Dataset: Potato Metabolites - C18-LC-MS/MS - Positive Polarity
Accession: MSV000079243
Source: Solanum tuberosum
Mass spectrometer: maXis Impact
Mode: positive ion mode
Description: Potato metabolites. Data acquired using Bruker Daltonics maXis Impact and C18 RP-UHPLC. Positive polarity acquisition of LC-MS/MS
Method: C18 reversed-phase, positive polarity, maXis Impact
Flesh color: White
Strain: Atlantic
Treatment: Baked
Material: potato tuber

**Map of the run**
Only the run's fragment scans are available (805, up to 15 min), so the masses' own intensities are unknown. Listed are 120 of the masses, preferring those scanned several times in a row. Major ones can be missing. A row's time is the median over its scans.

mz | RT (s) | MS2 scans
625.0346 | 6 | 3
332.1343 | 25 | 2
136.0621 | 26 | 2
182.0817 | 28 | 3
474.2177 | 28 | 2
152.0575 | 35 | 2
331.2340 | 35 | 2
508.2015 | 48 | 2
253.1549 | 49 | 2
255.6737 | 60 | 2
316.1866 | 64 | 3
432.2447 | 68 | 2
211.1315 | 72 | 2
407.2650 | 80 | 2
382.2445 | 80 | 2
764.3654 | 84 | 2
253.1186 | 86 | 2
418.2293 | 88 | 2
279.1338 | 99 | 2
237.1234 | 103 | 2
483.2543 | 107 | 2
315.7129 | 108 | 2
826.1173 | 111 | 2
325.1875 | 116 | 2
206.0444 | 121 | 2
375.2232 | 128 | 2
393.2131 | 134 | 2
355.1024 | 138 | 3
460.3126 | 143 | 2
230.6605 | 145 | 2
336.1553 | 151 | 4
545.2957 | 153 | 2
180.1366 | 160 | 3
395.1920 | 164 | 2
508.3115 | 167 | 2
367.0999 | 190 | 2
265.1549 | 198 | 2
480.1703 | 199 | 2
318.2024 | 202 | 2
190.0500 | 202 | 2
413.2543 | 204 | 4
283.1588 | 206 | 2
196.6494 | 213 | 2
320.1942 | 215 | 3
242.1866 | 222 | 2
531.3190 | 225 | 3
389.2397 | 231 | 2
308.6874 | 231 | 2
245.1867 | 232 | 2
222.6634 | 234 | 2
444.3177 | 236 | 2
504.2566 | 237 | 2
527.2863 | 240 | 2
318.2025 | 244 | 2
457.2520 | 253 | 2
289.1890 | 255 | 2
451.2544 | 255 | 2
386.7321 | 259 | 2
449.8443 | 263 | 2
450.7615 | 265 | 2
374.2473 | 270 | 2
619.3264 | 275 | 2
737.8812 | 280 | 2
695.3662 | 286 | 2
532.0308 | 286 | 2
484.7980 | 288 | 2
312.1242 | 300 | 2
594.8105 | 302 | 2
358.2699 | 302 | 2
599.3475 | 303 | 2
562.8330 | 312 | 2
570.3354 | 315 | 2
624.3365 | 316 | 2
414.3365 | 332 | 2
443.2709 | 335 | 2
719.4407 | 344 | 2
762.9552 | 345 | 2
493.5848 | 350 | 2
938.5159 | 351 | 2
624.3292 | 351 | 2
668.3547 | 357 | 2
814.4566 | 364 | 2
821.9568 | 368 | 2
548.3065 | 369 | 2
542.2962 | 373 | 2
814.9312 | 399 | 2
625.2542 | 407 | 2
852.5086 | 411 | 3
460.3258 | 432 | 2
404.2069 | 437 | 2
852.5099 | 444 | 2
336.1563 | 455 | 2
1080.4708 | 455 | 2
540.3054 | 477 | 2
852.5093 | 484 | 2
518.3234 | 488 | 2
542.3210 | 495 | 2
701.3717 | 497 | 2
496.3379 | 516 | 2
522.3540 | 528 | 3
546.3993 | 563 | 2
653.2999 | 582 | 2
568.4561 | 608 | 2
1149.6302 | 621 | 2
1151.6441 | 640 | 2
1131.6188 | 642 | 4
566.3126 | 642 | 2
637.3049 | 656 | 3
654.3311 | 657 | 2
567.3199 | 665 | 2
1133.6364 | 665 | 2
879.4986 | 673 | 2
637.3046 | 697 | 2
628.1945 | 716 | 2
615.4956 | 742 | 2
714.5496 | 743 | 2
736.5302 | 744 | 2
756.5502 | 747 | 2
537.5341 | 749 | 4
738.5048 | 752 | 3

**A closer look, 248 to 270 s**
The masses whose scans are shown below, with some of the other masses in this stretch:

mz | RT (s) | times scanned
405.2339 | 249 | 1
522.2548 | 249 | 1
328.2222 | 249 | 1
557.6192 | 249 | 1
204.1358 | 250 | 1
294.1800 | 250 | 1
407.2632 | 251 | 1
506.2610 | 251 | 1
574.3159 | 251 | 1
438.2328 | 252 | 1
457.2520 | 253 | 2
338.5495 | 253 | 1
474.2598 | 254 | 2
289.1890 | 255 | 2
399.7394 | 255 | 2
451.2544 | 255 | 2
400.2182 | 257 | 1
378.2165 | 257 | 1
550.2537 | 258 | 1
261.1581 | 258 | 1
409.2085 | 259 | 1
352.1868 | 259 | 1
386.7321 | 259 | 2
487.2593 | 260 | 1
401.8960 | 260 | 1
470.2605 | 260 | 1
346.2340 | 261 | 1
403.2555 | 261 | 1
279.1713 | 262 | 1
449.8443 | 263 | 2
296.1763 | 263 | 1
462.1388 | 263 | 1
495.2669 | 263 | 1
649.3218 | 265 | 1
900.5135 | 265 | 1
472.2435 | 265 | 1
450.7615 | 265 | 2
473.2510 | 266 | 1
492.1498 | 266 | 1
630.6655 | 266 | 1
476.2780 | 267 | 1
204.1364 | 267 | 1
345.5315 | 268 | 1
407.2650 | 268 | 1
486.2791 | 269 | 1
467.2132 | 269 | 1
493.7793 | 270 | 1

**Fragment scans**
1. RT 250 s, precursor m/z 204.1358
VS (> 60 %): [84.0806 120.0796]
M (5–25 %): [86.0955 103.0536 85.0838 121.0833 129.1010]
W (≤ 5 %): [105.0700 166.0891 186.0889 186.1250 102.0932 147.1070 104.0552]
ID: Likely formula C8H17N3O3 ([M+H]+, ion C8H18N3O3+).
Peaks: m/z 86.0955 C5H12N+; m/z 84.0806 C5H10N+

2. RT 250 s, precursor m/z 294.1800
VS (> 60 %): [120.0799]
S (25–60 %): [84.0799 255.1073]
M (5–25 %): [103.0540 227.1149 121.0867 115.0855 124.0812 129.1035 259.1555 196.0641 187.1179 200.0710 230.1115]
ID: Fragments with one fitting formula: 115.0855 C5H11N2O+, 103.0540 C8H7+, 84.0799 C5H10N+.

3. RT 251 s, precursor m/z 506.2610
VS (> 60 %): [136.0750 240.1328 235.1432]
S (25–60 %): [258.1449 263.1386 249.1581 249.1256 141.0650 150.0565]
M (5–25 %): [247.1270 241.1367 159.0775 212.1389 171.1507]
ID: Fragments with one fitting formula: 171.1507 C9H19N2O+.

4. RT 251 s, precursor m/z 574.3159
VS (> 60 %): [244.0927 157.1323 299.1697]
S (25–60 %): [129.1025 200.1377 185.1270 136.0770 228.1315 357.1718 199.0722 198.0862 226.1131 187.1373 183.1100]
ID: No confident match or formula.

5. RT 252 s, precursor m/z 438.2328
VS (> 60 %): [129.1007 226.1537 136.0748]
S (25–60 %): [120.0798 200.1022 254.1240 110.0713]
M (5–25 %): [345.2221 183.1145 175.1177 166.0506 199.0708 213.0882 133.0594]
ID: No annotation.

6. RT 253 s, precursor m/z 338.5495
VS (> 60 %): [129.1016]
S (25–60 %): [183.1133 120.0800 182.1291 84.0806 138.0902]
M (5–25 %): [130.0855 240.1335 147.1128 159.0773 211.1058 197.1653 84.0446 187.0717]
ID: Fragments with one fitting formula: 84.0806 C5H10N+, 84.0446 C4H6NO+.

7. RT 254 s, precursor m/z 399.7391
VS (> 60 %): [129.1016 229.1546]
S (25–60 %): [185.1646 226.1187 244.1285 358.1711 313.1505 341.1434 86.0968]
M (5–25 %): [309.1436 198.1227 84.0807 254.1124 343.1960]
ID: Fragments with one fitting formula: 86.0968 C5H12N+, 84.0807 C5H10N+.

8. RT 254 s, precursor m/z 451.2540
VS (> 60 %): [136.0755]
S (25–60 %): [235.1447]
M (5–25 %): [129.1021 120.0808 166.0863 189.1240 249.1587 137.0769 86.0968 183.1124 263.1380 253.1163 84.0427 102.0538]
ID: Likely formula C22H34N4O6 ([M+H]+, ion C22H35N4O6+). Likely class: Polypeptides. This scan alone may not settle the call.
Candidates for C22H34N4O6 [M+H]+, with the chance of each: CC(C)C(NC(=O)C(N)Cc1ccccc1)C(=O)NC(C(=O)NC(CO)C(=O)O)C(C)C (in silico) 0.13; other 0.87
Peaks: m/z 263.1380 C14H19N2O3+; m/z 249.1587 C14H21N2O2+; m/z 235.1447 C13H19N2O2+; m/z 189.1240 C8H17N2O3+; m/z 183.1124 C9H15N2O2+; m/z 166.0863 C9H12NO2+; m/z 136.0755 C8H10NO+; m/z 86.0968 C5H12N+

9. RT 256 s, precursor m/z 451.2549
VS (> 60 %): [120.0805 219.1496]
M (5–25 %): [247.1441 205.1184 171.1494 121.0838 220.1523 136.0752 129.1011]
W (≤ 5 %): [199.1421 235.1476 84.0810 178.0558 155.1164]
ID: Composition C22H35N4O6+; not identified further. Likely class: Polypeptides.
Peaks: m/z 247.1441 C14H19N2O2+; m/z 219.1496 C13H19N2O+; m/z 205.1184 C8H17N2O4+; m/z 171.1494 C9H19N2O+; m/z 136.0752 C8H10NO+

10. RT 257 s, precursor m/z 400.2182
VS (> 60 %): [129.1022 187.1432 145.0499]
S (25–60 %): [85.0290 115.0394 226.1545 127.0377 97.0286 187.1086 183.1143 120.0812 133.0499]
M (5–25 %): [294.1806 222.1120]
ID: Fragments with one fitting formula: 115.0394 C5H7O3+, 85.0290 C4H5O2+.

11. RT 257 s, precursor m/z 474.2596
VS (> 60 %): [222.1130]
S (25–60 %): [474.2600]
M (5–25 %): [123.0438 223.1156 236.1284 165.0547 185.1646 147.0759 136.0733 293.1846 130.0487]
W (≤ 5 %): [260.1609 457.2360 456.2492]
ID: [M+H]+ of C25H35N3O6, probably Di-dihydrocaffeoyl spermidine, O=C(CCc1ccc(O)c(O)c1)NCCCCNCCCNC(=O)CCc1ccc(O)c(O)c1.
Candidates for C25H35N3O6 [M+H]+, with the chance of each: Di-dihydrocaffeoyl spermidine, O=C(CCc1ccc(O)c(O)c1)NCCCCNCCCNC(=O)CCc1ccc(O)c(O)c1 0.76; NCCCCN(CCCNC(=O)CCc1ccc(O)c(O)c1)C(=O)CCc1ccc(O)c(O)c1 0.06; NCCCNCCCCN(C(=O)CCc1ccc(O)c(O)c1)C(=O)CCc1ccc(O)c(O)c1 0.03; NCCCN(CCCCNC(=O)CCc1ccc(O)c(O)c1)C(=O)CCc1ccc(O)c(O)c1 0.03; other 0.12
Peaks: m/z 474.2600 precursor; m/z 293.1846 C16H25N2O3+; m/z 260.1609 C11H22N3O4+; m/z 236.1284 C13H18NO3+ from *CCCCNC(=O)CCc1ccc(O)c(O)c1; m/z 222.1130 C12H16NO3+ from *CCCNC(=O)CCc1ccc(O)c(O)c1; m/z 185.1646 C10H21N2O+; m/z 165.0547 C9H9O3+ from *C(=O)CCc1ccc(O)c(O)c1; m/z 147.0759 C5H11N2O3+; m/z 130.0487 C5H8NO3+; m/z 123.0438 C7H7O2+ from *Cc1ccc(O)c(O)c1

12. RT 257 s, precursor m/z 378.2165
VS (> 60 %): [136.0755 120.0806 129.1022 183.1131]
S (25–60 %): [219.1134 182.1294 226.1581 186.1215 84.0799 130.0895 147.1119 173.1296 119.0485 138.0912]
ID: Fragments with one fitting formula: 147.1119 C6H15N2O2+, 84.0799 C5H10N+.

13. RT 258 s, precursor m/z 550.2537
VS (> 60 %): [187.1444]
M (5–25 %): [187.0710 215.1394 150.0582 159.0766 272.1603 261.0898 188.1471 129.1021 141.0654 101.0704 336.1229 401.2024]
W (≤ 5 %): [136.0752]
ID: Likely formula C22H39N5O9S ([M+H]+, ion C22H40N5O9S+).
Peaks: m/z 336.1229 C12H22N3O6S+; m/z 272.1603 C12H22N3O4+; m/z 215.1394 C10H19N2O3+; m/z 187.1444 C9H19N2O2+; m/z 187.0710 C7H11N2O4+; m/z 159.0766 C6H11N2O3+; m/z 150.0582 C5H12NO2S+; m/z 141.0654 C6H9N2O2+; m/z 136.0752 C8H10NO+; m/z 101.0704 C4H9N2O+

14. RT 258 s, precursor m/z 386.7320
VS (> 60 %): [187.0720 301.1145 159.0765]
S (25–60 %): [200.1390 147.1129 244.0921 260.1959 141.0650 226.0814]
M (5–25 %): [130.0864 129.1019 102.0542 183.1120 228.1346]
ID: Fragments with one fitting formula: 102.0542 C4H8NO2+.

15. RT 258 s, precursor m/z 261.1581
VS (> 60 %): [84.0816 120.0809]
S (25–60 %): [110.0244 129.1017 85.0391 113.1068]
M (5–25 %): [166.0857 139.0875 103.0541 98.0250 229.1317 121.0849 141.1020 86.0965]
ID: Neutral losses: CH4O to 229.1317. Fragments with one fitting formula: 139.0875 C7H11N2O+, 113.1068 C6H13N2+, 110.0244 C5H4NO2+, 103.0541 C8H7+, 98.0250 C4H4NO2+, 86.0965 C5H12N+, 85.0391 C3H5N2O+, 84.0816 C5H10N+. Formula candidates: C15H21N2O2+, score 0.11.

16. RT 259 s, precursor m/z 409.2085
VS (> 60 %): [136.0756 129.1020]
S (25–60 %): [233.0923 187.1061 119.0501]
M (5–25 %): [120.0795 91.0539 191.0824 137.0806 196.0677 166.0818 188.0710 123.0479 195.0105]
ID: Formula candidates: C19H29N4O6+, score 0.09.

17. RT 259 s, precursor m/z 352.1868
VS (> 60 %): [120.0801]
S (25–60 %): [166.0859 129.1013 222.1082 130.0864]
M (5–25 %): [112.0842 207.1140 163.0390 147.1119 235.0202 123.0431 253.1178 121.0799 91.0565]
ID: Best ion formula, uncertain: C17H26N3O5+. This scan alone may not settle the call.
Peaks: m/z 253.1178 C12H17N2O4+ loss of C5H9NO; m/z 222.1082 C7H16N3O5+; m/z 207.1140 C11H15N2O2+; m/z 166.0859 C9H12NO2+; m/z 163.0390 C9H7O3+; m/z 147.1119 C6H15N2O2+; m/z 130.0864 C6H12NO2+

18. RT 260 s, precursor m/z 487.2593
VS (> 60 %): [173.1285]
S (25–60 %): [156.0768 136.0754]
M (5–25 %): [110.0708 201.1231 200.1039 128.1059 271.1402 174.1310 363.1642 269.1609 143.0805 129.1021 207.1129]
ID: Unknown.

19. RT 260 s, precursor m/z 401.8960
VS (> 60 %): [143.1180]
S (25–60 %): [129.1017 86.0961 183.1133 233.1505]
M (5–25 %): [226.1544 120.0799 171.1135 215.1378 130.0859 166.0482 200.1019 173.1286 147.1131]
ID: Fragments with one fitting formula: 86.0961 C5H12N+.

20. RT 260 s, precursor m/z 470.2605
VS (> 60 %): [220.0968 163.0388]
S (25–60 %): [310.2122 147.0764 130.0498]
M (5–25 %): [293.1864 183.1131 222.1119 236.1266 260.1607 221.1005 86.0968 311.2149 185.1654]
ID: Fragments with one fitting formula: 130.0498 C5H8NO3+, 86.0968 C5H12N+.

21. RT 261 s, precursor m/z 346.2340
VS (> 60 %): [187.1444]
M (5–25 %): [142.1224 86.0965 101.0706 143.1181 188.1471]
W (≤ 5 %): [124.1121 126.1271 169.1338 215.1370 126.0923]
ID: Likely formula C16H31N3O5 ([M+H]+, ion C16H32N3O5+).
Candidates for C16H31N3O5 [M+H]+, with the chance of each: Thr-Ile-Leu, CCC(C)C(NC(=O)C(N)C(C)O)C(=O)NC(CC(C)C)C(=O)O 0.10; Thr-Ile-Ile, CCC(C)C(NC(=O)C(NC(=O)C(N)C(C)O)C(C)CC)C(=O)O 0.08; Thr-Leu-Ile, CCC(C)C(NC(=O)C(CC(C)C)NC(=O)C(N)C(C)O)C(=O)O 0.05; Thr-Leu-Leu, CC(C)CC(NC(=O)C(CC(C)C)NC(=O)C(N)C(C)O)C(=O)O 0.04; other 0.73
Peaks: m/z 187.1444 C9H19N2O2+; m/z 143.1181 C7H15N2O+; m/z 142.1224 C8H16NO+; m/z 124.1121 C8H14N+; m/z 101.0706 C4H9N2O+; m/z 86.0965 C5H12N+

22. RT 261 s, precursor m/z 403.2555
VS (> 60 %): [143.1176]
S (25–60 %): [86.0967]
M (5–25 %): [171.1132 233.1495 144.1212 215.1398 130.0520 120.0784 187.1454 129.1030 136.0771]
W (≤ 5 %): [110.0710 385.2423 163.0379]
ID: Likely formula C18H34N4O6 ([M+H]+, ion C18H35N4O6+).
Peaks: m/z 385.2423 C18H33N4O5+ loss of H2O; m/z 233.1495 C10H21N2O4+; m/z 215.1398 C10H19N2O3+; m/z 187.1454 C9H19N2O2+; m/z 171.1132 C8H15N2O2+; m/z 143.1176 C7H15N2O+; m/z 136.0771 C8H10NO+; m/z 110.0710 C5H8N3+; m/z 86.0967 C5H12N+

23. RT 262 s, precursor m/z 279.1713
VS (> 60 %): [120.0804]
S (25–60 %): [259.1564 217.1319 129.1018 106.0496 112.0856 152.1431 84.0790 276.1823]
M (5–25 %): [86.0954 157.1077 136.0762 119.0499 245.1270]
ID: Tentatively 2-[[(2S)-2-amino-3-phenylpropanoyl]amino]hexanoic acid, CCCCC(NC(=O)C(N)Cc1ccccc1)C(=O)O or a related isomer (C15H22N2O3, [M+H]+). This scan alone may not settle the call.
Peaks: m/z 245.1270 C14H17N2O2+; m/z 217.1319 C13H17N2O+ loss of C2H6O2; m/z 152.1431 C10H18N+; m/z 136.0762 C8H10NO+; m/z 119.0499 C8H7O+; m/z 106.0496 C3H8NO3+; m/z 86.0954 C5H12N+

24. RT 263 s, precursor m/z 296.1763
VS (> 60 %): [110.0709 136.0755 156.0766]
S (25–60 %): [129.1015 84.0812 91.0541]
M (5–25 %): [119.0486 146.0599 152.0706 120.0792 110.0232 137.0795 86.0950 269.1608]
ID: Fragments with one fitting formula: 91.0541 C7H7+, 84.0812 C5H10N+.

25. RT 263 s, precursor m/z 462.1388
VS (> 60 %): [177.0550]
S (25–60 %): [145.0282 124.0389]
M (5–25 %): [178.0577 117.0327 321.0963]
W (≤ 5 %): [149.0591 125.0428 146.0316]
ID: Likely formula C22H23NO10 ([M+H]+, ion C22H24NO10+).
Candidates for C22H23NO10 [M+H]+, with the chance of each: COc1cc(C=CC(=O)OCC2OC(OC(=O)c3cccnc3)C(O)C(O)C2O)ccc1O (in silico) 0.10; COc1cc(C=CC(=O)OCC2OC([n+]3cccc(C(=O)[O-])c3)C(O)C(O)C2O)ccc1O (in silico) 0.06; other 0.84
Peaks: m/z 321.0963 C16H17O7+; m/z 177.0550 C10H9O3+; m/z 145.0282 C9H5O2+; m/z 124.0389 C6H6NO2+; m/z 117.0327 C8H5O+

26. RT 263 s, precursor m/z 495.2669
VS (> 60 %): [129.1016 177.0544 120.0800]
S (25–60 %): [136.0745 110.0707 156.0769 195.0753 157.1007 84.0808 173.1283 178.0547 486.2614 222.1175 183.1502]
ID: Fragments with one fitting formula: 84.0808 C5H10N+.

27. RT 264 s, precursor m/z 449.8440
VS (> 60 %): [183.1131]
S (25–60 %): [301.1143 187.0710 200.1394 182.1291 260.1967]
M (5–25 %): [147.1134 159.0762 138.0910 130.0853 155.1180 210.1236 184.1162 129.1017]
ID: Unknown.

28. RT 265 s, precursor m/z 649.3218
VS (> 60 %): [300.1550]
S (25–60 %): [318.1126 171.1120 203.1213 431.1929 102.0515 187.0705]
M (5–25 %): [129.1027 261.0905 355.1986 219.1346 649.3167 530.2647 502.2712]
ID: Likely formula C27H48N6O10S ([M+H]+, ion C27H49N6O10S+).
Peaks: m/z 649.3167 precursor; m/z 203.1213 C9H19N2OS+; m/z 187.0705 C7H11N2O4+; m/z 171.1120 C8H15N2O2+

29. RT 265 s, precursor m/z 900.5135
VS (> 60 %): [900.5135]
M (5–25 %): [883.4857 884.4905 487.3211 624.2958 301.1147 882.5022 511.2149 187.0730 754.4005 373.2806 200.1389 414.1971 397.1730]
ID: Neutral losses: NH3 to 883.4857, H2O to 882.5022.

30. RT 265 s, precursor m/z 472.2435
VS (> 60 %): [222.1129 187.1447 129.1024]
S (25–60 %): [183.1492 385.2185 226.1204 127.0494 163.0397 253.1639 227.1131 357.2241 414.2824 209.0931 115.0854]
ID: Tentatively O=C(C=Cc1ccc(O)c(O)c1)NCCCCNCCCNC(=O)CCc1ccc(O)c(O)c1 (C25H33N3O6, [M+H]+). This scan alone may not settle the call.
Candidates for C25H33N3O6 [M+H]+, with the chance of each: O=C(C=Cc1ccc(O)c(O)c1)NCCCCNCCCNC(=O)CCc1ccc(O)c(O)c1 0.54; other 0.46
Peaks: m/z 253.1639 C11H25O6+; m/z 222.1129 C12H16NO3+; m/z 209.0931 C10H13N2O3+; m/z 187.1447 C9H19N2O2+; m/z 183.1492 C10H19N2O+; m/z 163.0397 C9H7O3+; m/z 127.0494 C5H7N2O2+; m/z 115.0854 C5H11N2O+

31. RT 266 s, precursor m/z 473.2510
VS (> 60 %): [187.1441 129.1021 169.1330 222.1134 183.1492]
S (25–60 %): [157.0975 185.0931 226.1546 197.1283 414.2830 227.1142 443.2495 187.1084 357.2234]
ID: Formula candidates: C22H37N2O9+, score 0.15.

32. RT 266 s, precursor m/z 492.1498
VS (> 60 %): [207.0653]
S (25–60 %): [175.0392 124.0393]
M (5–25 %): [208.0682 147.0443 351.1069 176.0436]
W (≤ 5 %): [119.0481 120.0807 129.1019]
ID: Likely formula C23H25NO11 ([M+H]+, ion C23H26NO11+).
Candidates for C23H25NO11 [M+H]+, with the chance of each: COc1cc(C=CC(=O)OCC2OC(OC(=O)c3cccnc3)C(O)C(O)C2O)cc(OC)c1O (in silico) 0.21; other 0.79
Peaks: m/z 351.1069 C17H19O8+; m/z 207.0653 C11H11O4+; m/z 175.0392 C10H7O3+; m/z 147.0443 C9H7O2+; m/z 124.0393 C6H6NO2+; m/z 119.0481 C8H7O+

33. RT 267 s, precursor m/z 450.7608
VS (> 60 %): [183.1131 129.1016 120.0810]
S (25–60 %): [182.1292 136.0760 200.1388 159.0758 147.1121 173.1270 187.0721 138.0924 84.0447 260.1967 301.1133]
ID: Fragments with one fitting formula: 147.1121 C6H15N2O2+, 138.0924 C8H12NO+, 84.0447 C4H6NO+.

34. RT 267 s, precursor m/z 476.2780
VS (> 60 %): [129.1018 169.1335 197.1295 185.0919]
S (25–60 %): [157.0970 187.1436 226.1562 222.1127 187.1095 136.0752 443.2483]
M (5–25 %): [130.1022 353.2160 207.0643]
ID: Unassigned.

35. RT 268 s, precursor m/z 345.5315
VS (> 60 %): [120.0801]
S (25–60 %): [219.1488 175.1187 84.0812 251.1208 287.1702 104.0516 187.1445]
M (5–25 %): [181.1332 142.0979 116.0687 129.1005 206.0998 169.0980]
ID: Fragments with one fitting formula: 84.0812 C5H10N+.

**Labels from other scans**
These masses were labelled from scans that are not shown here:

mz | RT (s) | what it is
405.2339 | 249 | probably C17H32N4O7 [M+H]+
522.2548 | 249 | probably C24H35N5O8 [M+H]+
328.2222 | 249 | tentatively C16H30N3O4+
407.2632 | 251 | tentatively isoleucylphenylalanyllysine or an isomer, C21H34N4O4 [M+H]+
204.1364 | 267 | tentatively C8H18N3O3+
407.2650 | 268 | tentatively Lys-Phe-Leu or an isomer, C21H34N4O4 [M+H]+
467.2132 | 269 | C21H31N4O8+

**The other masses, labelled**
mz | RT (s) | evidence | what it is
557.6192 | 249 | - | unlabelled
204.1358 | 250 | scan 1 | probably C8H17N3O3 [M+H]+
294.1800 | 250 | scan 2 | unlabelled
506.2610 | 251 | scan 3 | unlabelled
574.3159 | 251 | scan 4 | unlabelled
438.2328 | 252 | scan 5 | unlabelled
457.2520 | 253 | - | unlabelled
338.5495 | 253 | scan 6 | unlabelled
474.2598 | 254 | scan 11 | likely Di-dihydrocaffeoyl spermidine, C25H35N3O6 [M+H]+
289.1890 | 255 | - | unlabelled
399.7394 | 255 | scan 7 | unlabelled
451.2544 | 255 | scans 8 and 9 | probably C22H34N4O6 [M+H]+
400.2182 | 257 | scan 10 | unlabelled
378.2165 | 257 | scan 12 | unlabelled
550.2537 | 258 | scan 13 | probably C22H39N5O9S [M+H]+
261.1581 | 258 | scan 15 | unlabelled
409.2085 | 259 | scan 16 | unlabelled
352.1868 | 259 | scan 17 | tentatively C17H26N3O5+
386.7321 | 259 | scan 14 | unlabelled
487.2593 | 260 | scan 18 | unlabelled
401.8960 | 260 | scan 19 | unlabelled
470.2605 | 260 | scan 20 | unlabelled
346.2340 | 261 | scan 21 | probably C16H31N3O5 [M+H]+
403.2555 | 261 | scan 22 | probably C18H34N4O6 [M+H]+
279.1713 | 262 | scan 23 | tentatively 2-[[(2S)-2-amino-3-phenylpropanoyl]amino]hexanoic acid or an isomer, C15H22N2O3 [M+H]+
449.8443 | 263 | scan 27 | unlabelled
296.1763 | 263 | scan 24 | unlabelled
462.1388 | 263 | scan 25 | probably C22H23NO10 [M+H]+
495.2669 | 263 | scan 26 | unlabelled
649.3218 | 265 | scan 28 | probably C27H48N6O10S [M+H]+
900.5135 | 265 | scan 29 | unlabelled
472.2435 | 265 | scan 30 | tentatively O=C(C=Cc1ccc(O)c(O)c1)NCCCCNCCCNC(=O)CCc1ccc(O)c(O)c1, C25H33N3O6 [M+H]+
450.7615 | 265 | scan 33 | unlabelled
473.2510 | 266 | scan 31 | unlabelled
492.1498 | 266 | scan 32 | probably C23H25NO11 [M+H]+
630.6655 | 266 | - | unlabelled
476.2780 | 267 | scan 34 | unlabelled
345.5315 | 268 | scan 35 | unlabelled
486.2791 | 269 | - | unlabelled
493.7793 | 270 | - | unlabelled